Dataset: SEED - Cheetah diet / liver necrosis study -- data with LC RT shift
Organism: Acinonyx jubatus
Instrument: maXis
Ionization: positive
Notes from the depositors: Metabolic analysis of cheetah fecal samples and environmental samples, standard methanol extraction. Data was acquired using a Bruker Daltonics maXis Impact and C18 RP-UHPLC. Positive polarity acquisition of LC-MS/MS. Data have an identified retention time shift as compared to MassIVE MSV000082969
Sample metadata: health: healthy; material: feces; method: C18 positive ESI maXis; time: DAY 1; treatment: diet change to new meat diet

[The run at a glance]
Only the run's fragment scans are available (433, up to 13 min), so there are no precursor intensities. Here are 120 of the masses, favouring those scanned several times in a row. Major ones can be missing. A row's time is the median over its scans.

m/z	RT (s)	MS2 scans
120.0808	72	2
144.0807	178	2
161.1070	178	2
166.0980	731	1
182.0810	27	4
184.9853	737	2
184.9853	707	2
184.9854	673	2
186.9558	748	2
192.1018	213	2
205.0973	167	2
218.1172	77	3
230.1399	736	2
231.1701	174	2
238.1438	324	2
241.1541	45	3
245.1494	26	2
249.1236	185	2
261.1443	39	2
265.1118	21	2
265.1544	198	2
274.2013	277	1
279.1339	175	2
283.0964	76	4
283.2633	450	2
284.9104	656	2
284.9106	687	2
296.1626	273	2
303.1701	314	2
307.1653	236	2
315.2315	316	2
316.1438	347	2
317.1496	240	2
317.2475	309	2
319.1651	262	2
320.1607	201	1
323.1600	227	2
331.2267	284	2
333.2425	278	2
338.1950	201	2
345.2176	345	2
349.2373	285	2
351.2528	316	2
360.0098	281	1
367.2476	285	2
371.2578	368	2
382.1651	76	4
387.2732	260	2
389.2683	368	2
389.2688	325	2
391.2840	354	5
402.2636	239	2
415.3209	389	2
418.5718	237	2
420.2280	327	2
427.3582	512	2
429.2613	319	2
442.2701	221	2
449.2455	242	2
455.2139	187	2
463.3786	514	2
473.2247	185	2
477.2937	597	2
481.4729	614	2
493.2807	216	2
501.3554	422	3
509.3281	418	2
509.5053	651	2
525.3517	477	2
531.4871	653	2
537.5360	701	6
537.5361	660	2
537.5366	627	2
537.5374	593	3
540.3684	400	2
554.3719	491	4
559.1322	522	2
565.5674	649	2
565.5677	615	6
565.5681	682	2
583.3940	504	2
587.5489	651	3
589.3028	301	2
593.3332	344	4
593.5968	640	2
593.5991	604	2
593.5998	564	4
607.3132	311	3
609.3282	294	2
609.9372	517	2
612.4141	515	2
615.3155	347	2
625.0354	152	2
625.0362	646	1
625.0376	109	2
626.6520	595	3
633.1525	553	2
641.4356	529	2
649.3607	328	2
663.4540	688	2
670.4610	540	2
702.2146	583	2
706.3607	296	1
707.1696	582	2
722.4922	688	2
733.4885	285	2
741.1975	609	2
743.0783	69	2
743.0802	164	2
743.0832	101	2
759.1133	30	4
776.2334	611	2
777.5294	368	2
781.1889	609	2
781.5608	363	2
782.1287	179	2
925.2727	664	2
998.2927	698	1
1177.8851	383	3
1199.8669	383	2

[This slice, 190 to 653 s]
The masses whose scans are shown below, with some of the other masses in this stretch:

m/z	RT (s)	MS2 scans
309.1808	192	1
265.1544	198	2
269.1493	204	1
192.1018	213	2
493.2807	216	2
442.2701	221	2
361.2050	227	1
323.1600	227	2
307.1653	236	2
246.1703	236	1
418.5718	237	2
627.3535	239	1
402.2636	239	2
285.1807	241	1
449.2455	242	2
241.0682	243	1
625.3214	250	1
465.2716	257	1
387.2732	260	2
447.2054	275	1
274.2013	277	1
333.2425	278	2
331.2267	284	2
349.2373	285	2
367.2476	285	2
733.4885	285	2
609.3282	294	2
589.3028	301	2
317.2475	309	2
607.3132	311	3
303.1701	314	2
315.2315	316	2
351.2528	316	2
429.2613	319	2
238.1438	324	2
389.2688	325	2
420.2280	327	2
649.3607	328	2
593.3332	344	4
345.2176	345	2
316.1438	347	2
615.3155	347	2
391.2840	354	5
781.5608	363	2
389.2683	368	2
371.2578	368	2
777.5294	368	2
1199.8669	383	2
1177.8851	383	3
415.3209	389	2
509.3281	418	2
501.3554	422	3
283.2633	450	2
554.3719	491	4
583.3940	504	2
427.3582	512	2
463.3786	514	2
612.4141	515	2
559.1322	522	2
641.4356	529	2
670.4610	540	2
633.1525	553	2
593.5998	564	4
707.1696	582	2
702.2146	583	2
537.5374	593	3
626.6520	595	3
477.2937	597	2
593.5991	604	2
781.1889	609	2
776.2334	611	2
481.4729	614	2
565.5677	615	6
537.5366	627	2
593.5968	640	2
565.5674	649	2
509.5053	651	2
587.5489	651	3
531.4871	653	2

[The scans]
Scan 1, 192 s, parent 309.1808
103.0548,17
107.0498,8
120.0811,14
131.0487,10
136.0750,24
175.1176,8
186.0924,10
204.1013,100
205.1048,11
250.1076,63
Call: C16H25N2O4+; most likely C16H25N2O4 as [M]+. No structure assigned. (p = 0.75).
Fragment ions: 103.0548 C8H7+; 107.0498 C7H7O+; 120.0811 C8H10N+; 131.0487 C9H7O+; 136.0750 C8H10NO+; 204.1013 C12H14NO2+; 250.1076 C13H16NO4+ loss of C3H9N
Chance of each structure for C16H25N2O4 [M]+: C[N+](C)(C)CC(O)CC(=O)NC(Cc1ccccc1)C(=O)O (in silico): 0.11; C[N+](C)(C)CCCC(=O)NC(Cc1ccc(O)cc1)C(=O)O (in silico): 0.07; none of these: 0.82

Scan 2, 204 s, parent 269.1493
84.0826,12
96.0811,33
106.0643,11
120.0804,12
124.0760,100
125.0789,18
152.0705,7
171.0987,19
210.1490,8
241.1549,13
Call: Ion formula probably C13H21N2O4+. Another ion of the same compound would help confirm this. (p = 0.66).
Fragment ions: 96.0811 C6H10N+; 106.0643 C7H8N+; 120.0804 C8H10N+; 124.0760 C7H10NO+; 152.0705 C8H10NO2+; 210.1490 C12H20NO2+ loss of CHNO2; 241.1549 C12H21N2O3+ loss of CO

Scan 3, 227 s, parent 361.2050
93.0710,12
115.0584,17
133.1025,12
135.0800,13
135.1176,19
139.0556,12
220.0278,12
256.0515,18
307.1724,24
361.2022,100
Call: Precursor loses 3 H2O to 307.1724. No formula scored well. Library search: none.

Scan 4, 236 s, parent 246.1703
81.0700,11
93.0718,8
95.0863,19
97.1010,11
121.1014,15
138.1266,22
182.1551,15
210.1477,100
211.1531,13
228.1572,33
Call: Ion formula probably C12H24NO4+.

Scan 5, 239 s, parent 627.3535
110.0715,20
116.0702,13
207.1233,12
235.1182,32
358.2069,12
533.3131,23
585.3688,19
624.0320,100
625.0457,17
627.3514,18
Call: Low-mass fragments fit 116.0702 C5H10NO2+, 110.0715 C5H8N3+. Often a marker: 110.0715 (histidine immonium); isomers are possible. No formula scored well. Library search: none.

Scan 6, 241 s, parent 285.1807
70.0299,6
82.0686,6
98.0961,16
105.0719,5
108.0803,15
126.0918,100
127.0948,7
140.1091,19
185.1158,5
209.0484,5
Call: Low-mass fragments fit 126.0918 C7H12NO+, 108.0803 C7H10N+, 98.0961 C6H12N+. Formula candidates: C14H25N2O4+, score 0.37. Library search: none.

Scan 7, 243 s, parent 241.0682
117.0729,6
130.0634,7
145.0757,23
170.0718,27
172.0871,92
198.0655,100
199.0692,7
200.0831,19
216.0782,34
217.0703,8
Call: Low-mass fragments fit 172.0871 C10H10N3+, 145.0757 C9H9N2+. No formula scored well. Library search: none.

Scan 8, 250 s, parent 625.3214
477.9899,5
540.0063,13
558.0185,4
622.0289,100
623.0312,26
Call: Ion formula probably C31H46N4NaO8+. Another ion of the same compound would help confirm this. Much of the strong signal is not assigned to this ion.

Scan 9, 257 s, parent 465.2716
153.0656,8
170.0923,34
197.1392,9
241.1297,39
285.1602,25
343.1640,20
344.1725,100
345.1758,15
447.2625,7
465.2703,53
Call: Low-mass fragments fit 170.0923 C7H12N3O2+, 153.0656 C7H9N2O2+. No formula scored well. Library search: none.

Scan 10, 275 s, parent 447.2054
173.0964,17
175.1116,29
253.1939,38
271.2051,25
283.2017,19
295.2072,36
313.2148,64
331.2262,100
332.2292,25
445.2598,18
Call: No formula scored well. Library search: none.

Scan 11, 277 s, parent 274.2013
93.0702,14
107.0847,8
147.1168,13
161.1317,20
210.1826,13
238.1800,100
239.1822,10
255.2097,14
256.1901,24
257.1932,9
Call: [M+H]+ of C14H27NO4; a weak lead is O=C(O)CCCCCCCCCCC(=O)NCCO or something close to it. (p = 0.56).
Fragment ions: 93.0702 C7H9+; 107.0847 C8H11+; 147.1168 C11H15+; 161.1317 C12H17+; 238.1800 C14H24NO2+ loss of 2 H2O; 256.1901 C14H26NO3+ loss of H2O

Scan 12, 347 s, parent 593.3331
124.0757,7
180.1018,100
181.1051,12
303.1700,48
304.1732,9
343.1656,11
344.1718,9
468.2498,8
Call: Tentatively Urobilinogen, CCC1=C(C)C(Cc2[nH]c(Cc3[nH]c(CC4NC(=O)C(C)=C4CC)c(C)c3CCC(=O)O)c(CCC(=O)O)c2C)NC1=O (C33H44N4O6, [M+H]+). (p = 0.69).
Fragment ions: 124.0757 C7H10NO+; 180.1018 C10H14NO2+; 303.1700 C17H23N2O3+; 343.1656 C19H23N2O4+; 468.2498 C26H34N3O5+
Chance of each structure for C33H44N4O6 [M+H]+: Urobilinogen, CCC1=C(C)C(Cc2[nH]c(Cc3[nH]c(CC4NC(=O)C(C)=C4CC)c(C)c3CCC(=O)O)c(CCC(=O)O)c2C)NC1=O: 0.69; CCC1=C(C)C(Cc2[nH]c(Cc3[nH]c(CC4NC(=O)C(CC)=C4C)c(C)c3CCC(=O)O)c(CCC(=O)O)c2C)NC1=O: 0.06; none of these: 0.25

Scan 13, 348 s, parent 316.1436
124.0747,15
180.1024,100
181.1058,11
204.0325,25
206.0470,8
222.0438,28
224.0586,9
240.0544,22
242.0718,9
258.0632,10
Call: Likely calcium adduct ion: CaC13H26NO5+. (p = 0.51)

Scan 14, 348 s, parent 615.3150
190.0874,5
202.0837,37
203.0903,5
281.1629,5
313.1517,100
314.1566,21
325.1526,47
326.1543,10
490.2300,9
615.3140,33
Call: Elutes with scan 12, and the two masses fit one molecule, C33H44N4O6, as [M+H]+ there and [M+Na]+ here. Likely Urobilinogen, CCC1=C(C)C(Cc2[nH]c(Cc3[nH]c(CC4NC(=O)C(C)=C4CC)c(C)c3CCC(=O)O)c(CCC(=O)O)c2C)NC1=O (C33H44N4O6, [M+Na]+). (p = 0.72). Likely class: Tetrapyrroles and derivatives.
Fragment ions: 202.0837 C10H13NNaO2+; 203.0903 C8H12N4NaO+; 281.1629 C16H22N2NaO+; 325.1526 C17H22N2NaO3+; 490.2300 C26H33N3NaO5+; 615.3140 C33H44N4NaO6+ (precursor)
Chance of each structure for C33H44N4O6 [M+Na]+: Urobilinogen, CCC1=C(C)C(Cc2[nH]c(Cc3[nH]c(CC4NC(=O)C(C)=C4CC)c(C)c3CCC(=O)O)c(CCC(=O)O)c2C)NC1=O: 0.72; CCC1=C(C)C(Cc2[nH]c(Cc3[nH]c(CC4NC(=O)C(CC)=C4C)c(C)c3CCC(=O)O)c(CCC(=O)O)c2C)NC1=O: 0.08; none of these: 0.20

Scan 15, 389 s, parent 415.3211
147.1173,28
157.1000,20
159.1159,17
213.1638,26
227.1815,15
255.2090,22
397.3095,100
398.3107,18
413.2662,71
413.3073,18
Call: Likely trihydroxycholestanoic acid, CC(CCCC(C)C1CCC2C3C(O)CC4CC(O)CCC4(C)C3CC(O)C12C)C(=O)O or a close isomer (C27H46O5, [M+H-2H2O]+). (p = 0.82).
Fragment ions: 147.1173 C11H15+; 159.1159 C12H15+; 213.1638 C16H21+; 397.3095 C27H41O2+ loss of H2O
Chance of each structure for C27H46O5 [M+H-2H2O]+: trihydroxycholestanoic acid, CC(CCCC(C)C1CCC2C3C(O)CC4CC(O)CCC4(C)C3CC(O)C12C)C(=O)O: 0.21; CC(CCCC(C)C1CC(O)C2C3C(O)CC4CC(O)CCC4(C)C3CCC12C)C(=O)O: 0.06; CCC1C(O)C2C(CC(O)C3(C)C(C(C)CC(C)C(=O)O)CCC23)C2(C)CCC(O)CC12: 0.04; none of these: 0.69

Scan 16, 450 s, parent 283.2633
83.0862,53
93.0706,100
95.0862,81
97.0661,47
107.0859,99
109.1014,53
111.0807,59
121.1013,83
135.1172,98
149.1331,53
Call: C18H35O2+; most likely C18H34O2 as [M+H]+. No structure assigned. (p = 0.86). Likely class: Fatty Acyls.
Fragment ions: 83.0862 C6H11+; 93.0706 C7H9+; 95.0862 C7H11+; 107.0859 C8H11+; 109.1014 C8H13+; 111.0807 C7H11O+; 121.1013 C9H13+; 135.1172 C10H15+; 149.1331 C11H17+

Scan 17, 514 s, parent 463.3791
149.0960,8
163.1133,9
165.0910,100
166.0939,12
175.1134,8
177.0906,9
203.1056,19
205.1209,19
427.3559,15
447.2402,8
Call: C29H51O4+; most likely C29H50O4 as [M+H]+. No structure assigned. This scan alone may not settle the call. (p = 0.82).
Fragment ions: 149.0960 C10H13O+; 165.0910 C10H13O2+; 177.0906 C11H13O2+; 203.1056 C13H15O2+; 427.3559 C29H47O2+ loss of 2 H2O
Chance of each structure for C29H50O4 [M+H]+: Cc1c(C)c2c(c(C)c1O)CCC(C)(CCCC(C)CCCC(C)(O)CCCC(C)(C)O)O2: 0.20; Cc1c(C)c2c(c(C)c1O)CCC(C)(CCCC(C)CC(O)CC(C)CCCC(C)(C)O)O2: 0.07; none of these: 0.73

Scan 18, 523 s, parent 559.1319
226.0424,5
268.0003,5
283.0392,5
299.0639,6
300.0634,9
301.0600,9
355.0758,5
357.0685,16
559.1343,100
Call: Likely siloxane background ion. This scan alone may not settle the call. (p = 0.93)

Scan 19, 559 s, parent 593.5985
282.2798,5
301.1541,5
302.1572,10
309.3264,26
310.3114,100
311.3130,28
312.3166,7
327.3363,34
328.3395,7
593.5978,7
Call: Likely CCCCCCCCCCCCCCCCCC(=O)NCCNC(=O)CCCCCCCCCCCCCCCCC or a close isomer (C38H76N2O2, [M+H]+). (p = 0.75). Likely class: Fatty Acyls.
Fragment ions: 282.2798 C18H36NO+; 309.3264 C20H41N2+; 310.3114 C20H40NO+; 327.3363 C20H43N2O+; 593.5978 C38H77N2O2+ (precursor)

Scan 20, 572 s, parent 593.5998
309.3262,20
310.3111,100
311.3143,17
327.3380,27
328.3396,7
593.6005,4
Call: Likely CCCCCCCCCCCCCCCCCC(=O)NCCNC(=O)CCCCCCCCCCCCCCCCC or a close isomer (C38H76N2O2, [M+H]+). (p = 0.75). Likely class: Fatty Acyls.
Fragment ions: 309.3262 C20H41N2+; 310.3111 C20H40NO+; 327.3380 C20H43N2O+; 593.6005 C38H77N2O2+ (precursor)

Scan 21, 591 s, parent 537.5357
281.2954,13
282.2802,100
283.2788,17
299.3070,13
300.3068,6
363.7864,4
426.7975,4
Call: [M+H]+ of C34H68N2O2; a weak lead is N-[2-(hexadecanoylamino)ethyl]hexadecanamide, CCCCCCCCCCCCCCCC(=O)NCCNC(=O)CCCCCCCCCCCCCCC or something close to it. (p = 0.67). Likely class: Fatty Acyls.
Fragment ions: 281.2954 C18H37N2+; 282.2802 C18H36NO+

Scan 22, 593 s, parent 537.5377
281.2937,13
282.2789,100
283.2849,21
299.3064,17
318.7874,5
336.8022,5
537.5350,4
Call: Ion formula probably C34H69N2O2+. This scan alone may not settle the call. (p = 0.65).
Fragment ions: 282.2789 C18H36NO+; 299.3064 C18H39N2O+; 537.5350 C34H69N2O2+ (precursor)
Chance of each structure for C34H68N2O2 [M+H]+: N-[2-(hexadecanoylamino)ethyl]hexadecanamide, CCCCCCCCCCCCCCCC(=O)NCCNC(=O)CCCCCCCCCCCCCCC: 0.38; none of these: 0.62

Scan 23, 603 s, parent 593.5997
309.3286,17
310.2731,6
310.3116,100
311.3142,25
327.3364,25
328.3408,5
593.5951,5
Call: Likely CCCCCCCCCCCCCCCCCC(=O)NCCNC(=O)CCCCCCCCCCCCCCCCC or a close isomer (C38H76N2O2, [M+H]+). (p = 0.75). Likely class: Fatty Acyls.
Fragment ions: 310.2731 C19H36NO2+; 310.3116 C20H40NO+; 327.3364 C20H43N2O+; 593.5951 C38H77N2O2+ (precursor)

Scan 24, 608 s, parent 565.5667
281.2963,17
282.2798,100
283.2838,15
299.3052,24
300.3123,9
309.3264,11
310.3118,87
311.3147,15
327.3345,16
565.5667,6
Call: Likely N-[2-(hexadecanoylamino)ethyl]octadecanamide, CCCCCCCCCCCCCCCCCC(=O)NCCNC(=O)CCCCCCCCCCCCCCC or a close isomer (C36H72N2O2, [M+H]+).

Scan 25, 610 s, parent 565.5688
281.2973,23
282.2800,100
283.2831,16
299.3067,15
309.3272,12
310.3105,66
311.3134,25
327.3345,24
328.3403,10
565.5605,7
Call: Likely N-[2-(hexadecanoylamino)ethyl]octadecanamide, CCCCCCCCCCCCCCCCCC(=O)NCCNC(=O)CCCCCCCCCCCCCCC or a close isomer (C36H72N2O2, [M+H]+). (p = 0.73). Likely class: Fatty Acyls.
Fragment ions: 282.2800 C18H36NO+; 299.3067 C18H39N2O+; 309.3272 C20H41N2+; 310.3105 C20H40NO+; 565.5605 C36H73N2O2+ (precursor)

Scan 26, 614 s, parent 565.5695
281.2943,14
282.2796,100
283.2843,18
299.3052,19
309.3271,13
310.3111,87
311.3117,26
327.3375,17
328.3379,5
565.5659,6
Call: Likely N-[2-(hexadecanoylamino)ethyl]octadecanamide, CCCCCCCCCCCCCCCCCC(=O)NCCNC(=O)CCCCCCCCCCCCCCC or a close isomer (C36H72N2O2, [M+H]+). (p = 0.73). Likely class: Fatty Acyls.
Fragment ions: 281.2943 C18H37N2+; 282.2796 C18H36NO+; 299.3052 C18H39N2O+; 309.3271 C20H41N2+; 310.3111 C20H40NO+; 327.3375 C20H43N2O+; 565.5659 C36H73N2O2+ (precursor)

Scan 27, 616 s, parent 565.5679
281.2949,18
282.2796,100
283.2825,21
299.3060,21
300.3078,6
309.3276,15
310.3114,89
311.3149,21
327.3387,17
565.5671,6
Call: Likely N-[2-(hexadecanoylamino)ethyl]octadecanamide, CCCCCCCCCCCCCCCCCC(=O)NCCNC(=O)CCCCCCCCCCCCCCC or a close isomer (C36H72N2O2, [M+H]+). (p = 0.73). Likely class: Fatty Acyls.
Fragment ions: 281.2949 C18H37N2+; 282.2796 C18H36NO+; 299.3060 C18H39N2O+; 309.3276 C20H41N2+; 310.3114 C20H40NO+; 565.5671 C36H73N2O2+ (precursor)

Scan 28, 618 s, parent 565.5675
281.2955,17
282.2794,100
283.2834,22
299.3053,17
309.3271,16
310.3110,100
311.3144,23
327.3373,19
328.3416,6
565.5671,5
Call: Likely N-[2-(hexadecanoylamino)ethyl]octadecanamide, CCCCCCCCCCCCCCCCCC(=O)NCCNC(=O)CCCCCCCCCCCCCCC or a close isomer (C36H72N2O2, [M+H]+). (p = 0.73). Likely class: Fatty Acyls.
Fragment ions: 281.2955 C18H37N2+; 282.2794 C18H36NO+; 299.3053 C18H39N2O+; 309.3271 C20H41N2+; 310.3110 C20H40NO+; 327.3373 C20H43N2O+; 565.5671 C36H73N2O2+ (precursor)

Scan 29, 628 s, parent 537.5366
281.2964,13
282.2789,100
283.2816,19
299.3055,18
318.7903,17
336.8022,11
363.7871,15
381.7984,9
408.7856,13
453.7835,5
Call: [M+H]+ of C34H68N2O2; a weak lead is N-[2-(hexadecanoylamino)ethyl]hexadecanamide, CCCCCCCCCCCCCCCC(=O)NCCNC(=O)CCCCCCCCCCCCCCC or something close to it. (p = 0.65).
Fragment ions: 282.2789 C18H36NO+; 299.3055 C18H39N2O+

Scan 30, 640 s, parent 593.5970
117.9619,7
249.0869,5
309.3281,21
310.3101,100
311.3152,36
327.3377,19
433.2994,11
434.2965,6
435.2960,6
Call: C38H77N2O2+; most likely C38H76N2O2 as [M+H]+. No structure assigned. This scan alone may not settle the call. (p = 0.90).
Fragment ions: 310.3101 C20H40NO+; 327.3377 C20H43N2O+
Chance of each structure for C38H76N2O2 [M+H]+: CCCCCCCCCCCCCCCCCC(=O)NCCNC(=O)CCCCCCCCCCCCCCCCC: 0.39; N-(2-aminoethyl)-N-octadecanoyloctadecanamide, CCCCCCCCCCCCCCCCCC(=O)N(CCN)C(=O)CCCCCCCCCCCCCCCCC: 0.11; none of these: 0.50

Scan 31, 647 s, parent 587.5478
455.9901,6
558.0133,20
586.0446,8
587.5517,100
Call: The ion is C36H72N2NaO2+. Another ion of the same compound would help confirm this.

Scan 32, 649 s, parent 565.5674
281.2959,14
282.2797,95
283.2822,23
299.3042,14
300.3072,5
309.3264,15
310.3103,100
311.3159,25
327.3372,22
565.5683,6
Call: Likely N-[2-(hexadecanoylamino)ethyl]octadecanamide, CCCCCCCCCCCCCCCCCC(=O)NCCNC(=O)CCCCCCCCCCCCCCC or a close isomer (C36H72N2O2, [M+H]+). (p = 0.73).
Fragment ions: 281.2959 C18H37N2+; 282.2797 C18H36NO+; 309.3264 C20H41N2+; 310.3103 C20H40NO+; 327.3372 C20H43N2O+; 565.5683 C36H73N2O2+ (precursor)

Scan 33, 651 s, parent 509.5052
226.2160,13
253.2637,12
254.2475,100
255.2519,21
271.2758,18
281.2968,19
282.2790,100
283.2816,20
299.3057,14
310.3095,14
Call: [M+H]+ of C32H64N2O2; a weak lead is N-[2-(tetradecanoylamino)ethyl]hexadecanamide, CCCCCCCCCCCCCCCC(=O)NCCNC(=O)CCCCCCCCCCCCC or something close to it. (p = 0.50). Likely class: Fatty Acyls.
Fragment ions: 226.2160 C14H28NO+; 253.2637 C16H33N2+; 254.2475 C16H32NO+; 282.2790 C18H36NO+; 299.3057 C18H39N2O+; 310.3095 C20H40NO+

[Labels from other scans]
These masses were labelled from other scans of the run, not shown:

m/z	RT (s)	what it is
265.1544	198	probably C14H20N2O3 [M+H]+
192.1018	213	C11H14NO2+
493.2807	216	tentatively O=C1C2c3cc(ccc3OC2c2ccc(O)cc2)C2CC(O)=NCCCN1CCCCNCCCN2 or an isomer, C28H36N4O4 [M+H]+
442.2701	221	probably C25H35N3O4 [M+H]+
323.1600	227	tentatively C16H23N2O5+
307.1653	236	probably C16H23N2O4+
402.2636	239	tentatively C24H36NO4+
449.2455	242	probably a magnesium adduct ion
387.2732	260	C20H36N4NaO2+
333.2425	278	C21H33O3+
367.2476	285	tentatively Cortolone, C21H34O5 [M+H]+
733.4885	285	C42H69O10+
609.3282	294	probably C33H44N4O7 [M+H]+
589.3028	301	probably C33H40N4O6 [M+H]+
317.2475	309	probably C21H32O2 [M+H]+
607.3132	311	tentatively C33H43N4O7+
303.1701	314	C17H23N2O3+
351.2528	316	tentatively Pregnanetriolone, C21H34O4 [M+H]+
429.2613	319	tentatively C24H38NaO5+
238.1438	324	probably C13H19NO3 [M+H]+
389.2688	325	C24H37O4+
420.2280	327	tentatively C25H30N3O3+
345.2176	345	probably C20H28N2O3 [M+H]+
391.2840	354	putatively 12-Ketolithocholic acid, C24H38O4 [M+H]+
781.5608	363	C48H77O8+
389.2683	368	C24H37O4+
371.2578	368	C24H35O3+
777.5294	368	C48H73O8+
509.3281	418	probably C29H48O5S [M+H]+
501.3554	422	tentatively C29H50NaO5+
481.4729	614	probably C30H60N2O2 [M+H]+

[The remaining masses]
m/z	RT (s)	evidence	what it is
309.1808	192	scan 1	probably C16H25N2O4 [M]+
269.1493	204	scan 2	tentatively C13H21N2O4+
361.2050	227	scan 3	unknown
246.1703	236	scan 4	tentatively C12H24NO4+
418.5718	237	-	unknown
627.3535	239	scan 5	unknown
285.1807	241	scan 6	unknown
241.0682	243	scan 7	unknown
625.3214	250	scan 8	tentatively C31H46N4NaO8+ (the spectrum may be mixed)
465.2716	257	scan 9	unknown
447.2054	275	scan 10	unknown
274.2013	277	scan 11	tentatively O=C(O)CCCCCCCCCCC(=O)NCCO or an isomer, C14H27NO4 [M+H]+
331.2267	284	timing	probably [M+H-2H2O]+ of the molecule that gives 367.2476 (tentatively Cortolone)
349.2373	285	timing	probably [M+H-H2O]+ of the molecule that gives 367.2476 (tentatively Cortolone)
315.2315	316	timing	probably [M+H-2H2O]+ of the molecule that gives 351.2528 (tentatively Pregnanetriolone)
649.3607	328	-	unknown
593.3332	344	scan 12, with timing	probably [M+H]+ of the molecule that gives 615.3155 (likely Urobilinogen)
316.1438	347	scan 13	probably a calcium adduct ion
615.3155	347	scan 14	likely Urobilinogen, C33H44N4O6 [M+Na]+
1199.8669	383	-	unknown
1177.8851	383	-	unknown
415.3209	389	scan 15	likely trihydroxycholestanoic acid or an isomer, C27H46O5 [M+H-2H2O]+
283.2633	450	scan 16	probably C18H34O2 [M+H]+
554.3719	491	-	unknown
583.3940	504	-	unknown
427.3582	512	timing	probably [M+H-2H2O]+ of the molecule that gives 463.3786 (C29H50O4)
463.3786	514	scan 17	probably C29H50O4 [M+H]+
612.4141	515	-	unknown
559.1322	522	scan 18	probably a siloxane background ion
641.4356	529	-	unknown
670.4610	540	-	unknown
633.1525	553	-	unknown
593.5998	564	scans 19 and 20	likely CCCCCCCCCCCCCCCCCC(=O)NCCNC(=O)CCCCCCCCCCCCCCCCC or an isomer, C38H76N2O2 [M+H]+, usually a lab contaminant
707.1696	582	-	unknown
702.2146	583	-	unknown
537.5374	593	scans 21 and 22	tentatively N-[2-(hexadecanoylamino)ethyl]hexadecanamide or an isomer, C34H68N2O2 [M+H]+, usually a lab contaminant
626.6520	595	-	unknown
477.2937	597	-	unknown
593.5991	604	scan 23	likely CCCCCCCCCCCCCCCCCC(=O)NCCNC(=O)CCCCCCCCCCCCCCCCC or an isomer, C38H76N2O2 [M+H]+, usually a lab contaminant
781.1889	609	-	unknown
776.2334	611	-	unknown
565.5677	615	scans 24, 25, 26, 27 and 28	likely N-[2-(hexadecanoylamino)ethyl]octadecanamide or an isomer, C36H72N2O2 [M+H]+, usually a lab contaminant
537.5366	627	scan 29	tentatively N-[2-(hexadecanoylamino)ethyl]hexadecanamide or an isomer, C34H68N2O2 [M+H]+, usually a lab contaminant
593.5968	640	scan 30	probably C38H76N2O2 [M+H]+
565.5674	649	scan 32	likely N-[2-(hexadecanoylamino)ethyl]octadecanamide or an isomer, C36H72N2O2 [M+H]+, usually a lab contaminant
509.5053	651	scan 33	tentatively N-[2-(tetradecanoylamino)ethyl]hexadecanamide or an isomer, C32H64N2O2 [M+H]+, usually a lab contaminant
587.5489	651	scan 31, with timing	probably [M+Na]+ of the molecule that gives 565.5674 (likely N-[2-(hexadecanoylamino)ethyl]octadecanamide or an isomer), usually a lab contaminant
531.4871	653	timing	probably [M+Na]+ of the molecule that gives 509.5053 (C32H64N2O2), usually a lab contaminant

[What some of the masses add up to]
- At 285 s, 3 masses probably come from one molecule, tentatively Cortolone (C21H34O5): 367.2476 [M+H]+, 349.2373 [M+H-H2O]+ and 331.2267 [M+H-2H2O]+.
- At 316 s, 2 masses probably come from one molecule, tentatively Pregnanetriolone (C21H34O4): 351.2528 [M+H]+ and 315.2315 [M+H-2H2O]+.
- At 347 s, 2 masses probably come from one molecule, likely Urobilinogen (C33H44N4O6): 615.3155 [M+Na]+ and 593.3332 [M+H]+.
- At 514 s, 2 masses probably come from one molecule, C29H50O4: 463.3786 [M+H]+ and 427.3582 [M+H-2H2O]+.
- At 649 s, 2 masses probably come from one molecule, likely N-[2-(hexadecanoylamino)ethyl]octadecanamide or an isomer (C36H72N2O2), usually a lab contaminant: 565.5674 [M+H]+ and 587.5489 [M+Na]+.
- At 651 s, 2 masses probably come from one molecule, tentatively N-[2-(tetradecanoylamino)ethyl]hexadecanamide or an isomer (C32H64N2O2), usually a lab contaminant: 509.5053 [M+H]+ and 531.4871 [M+Na]+.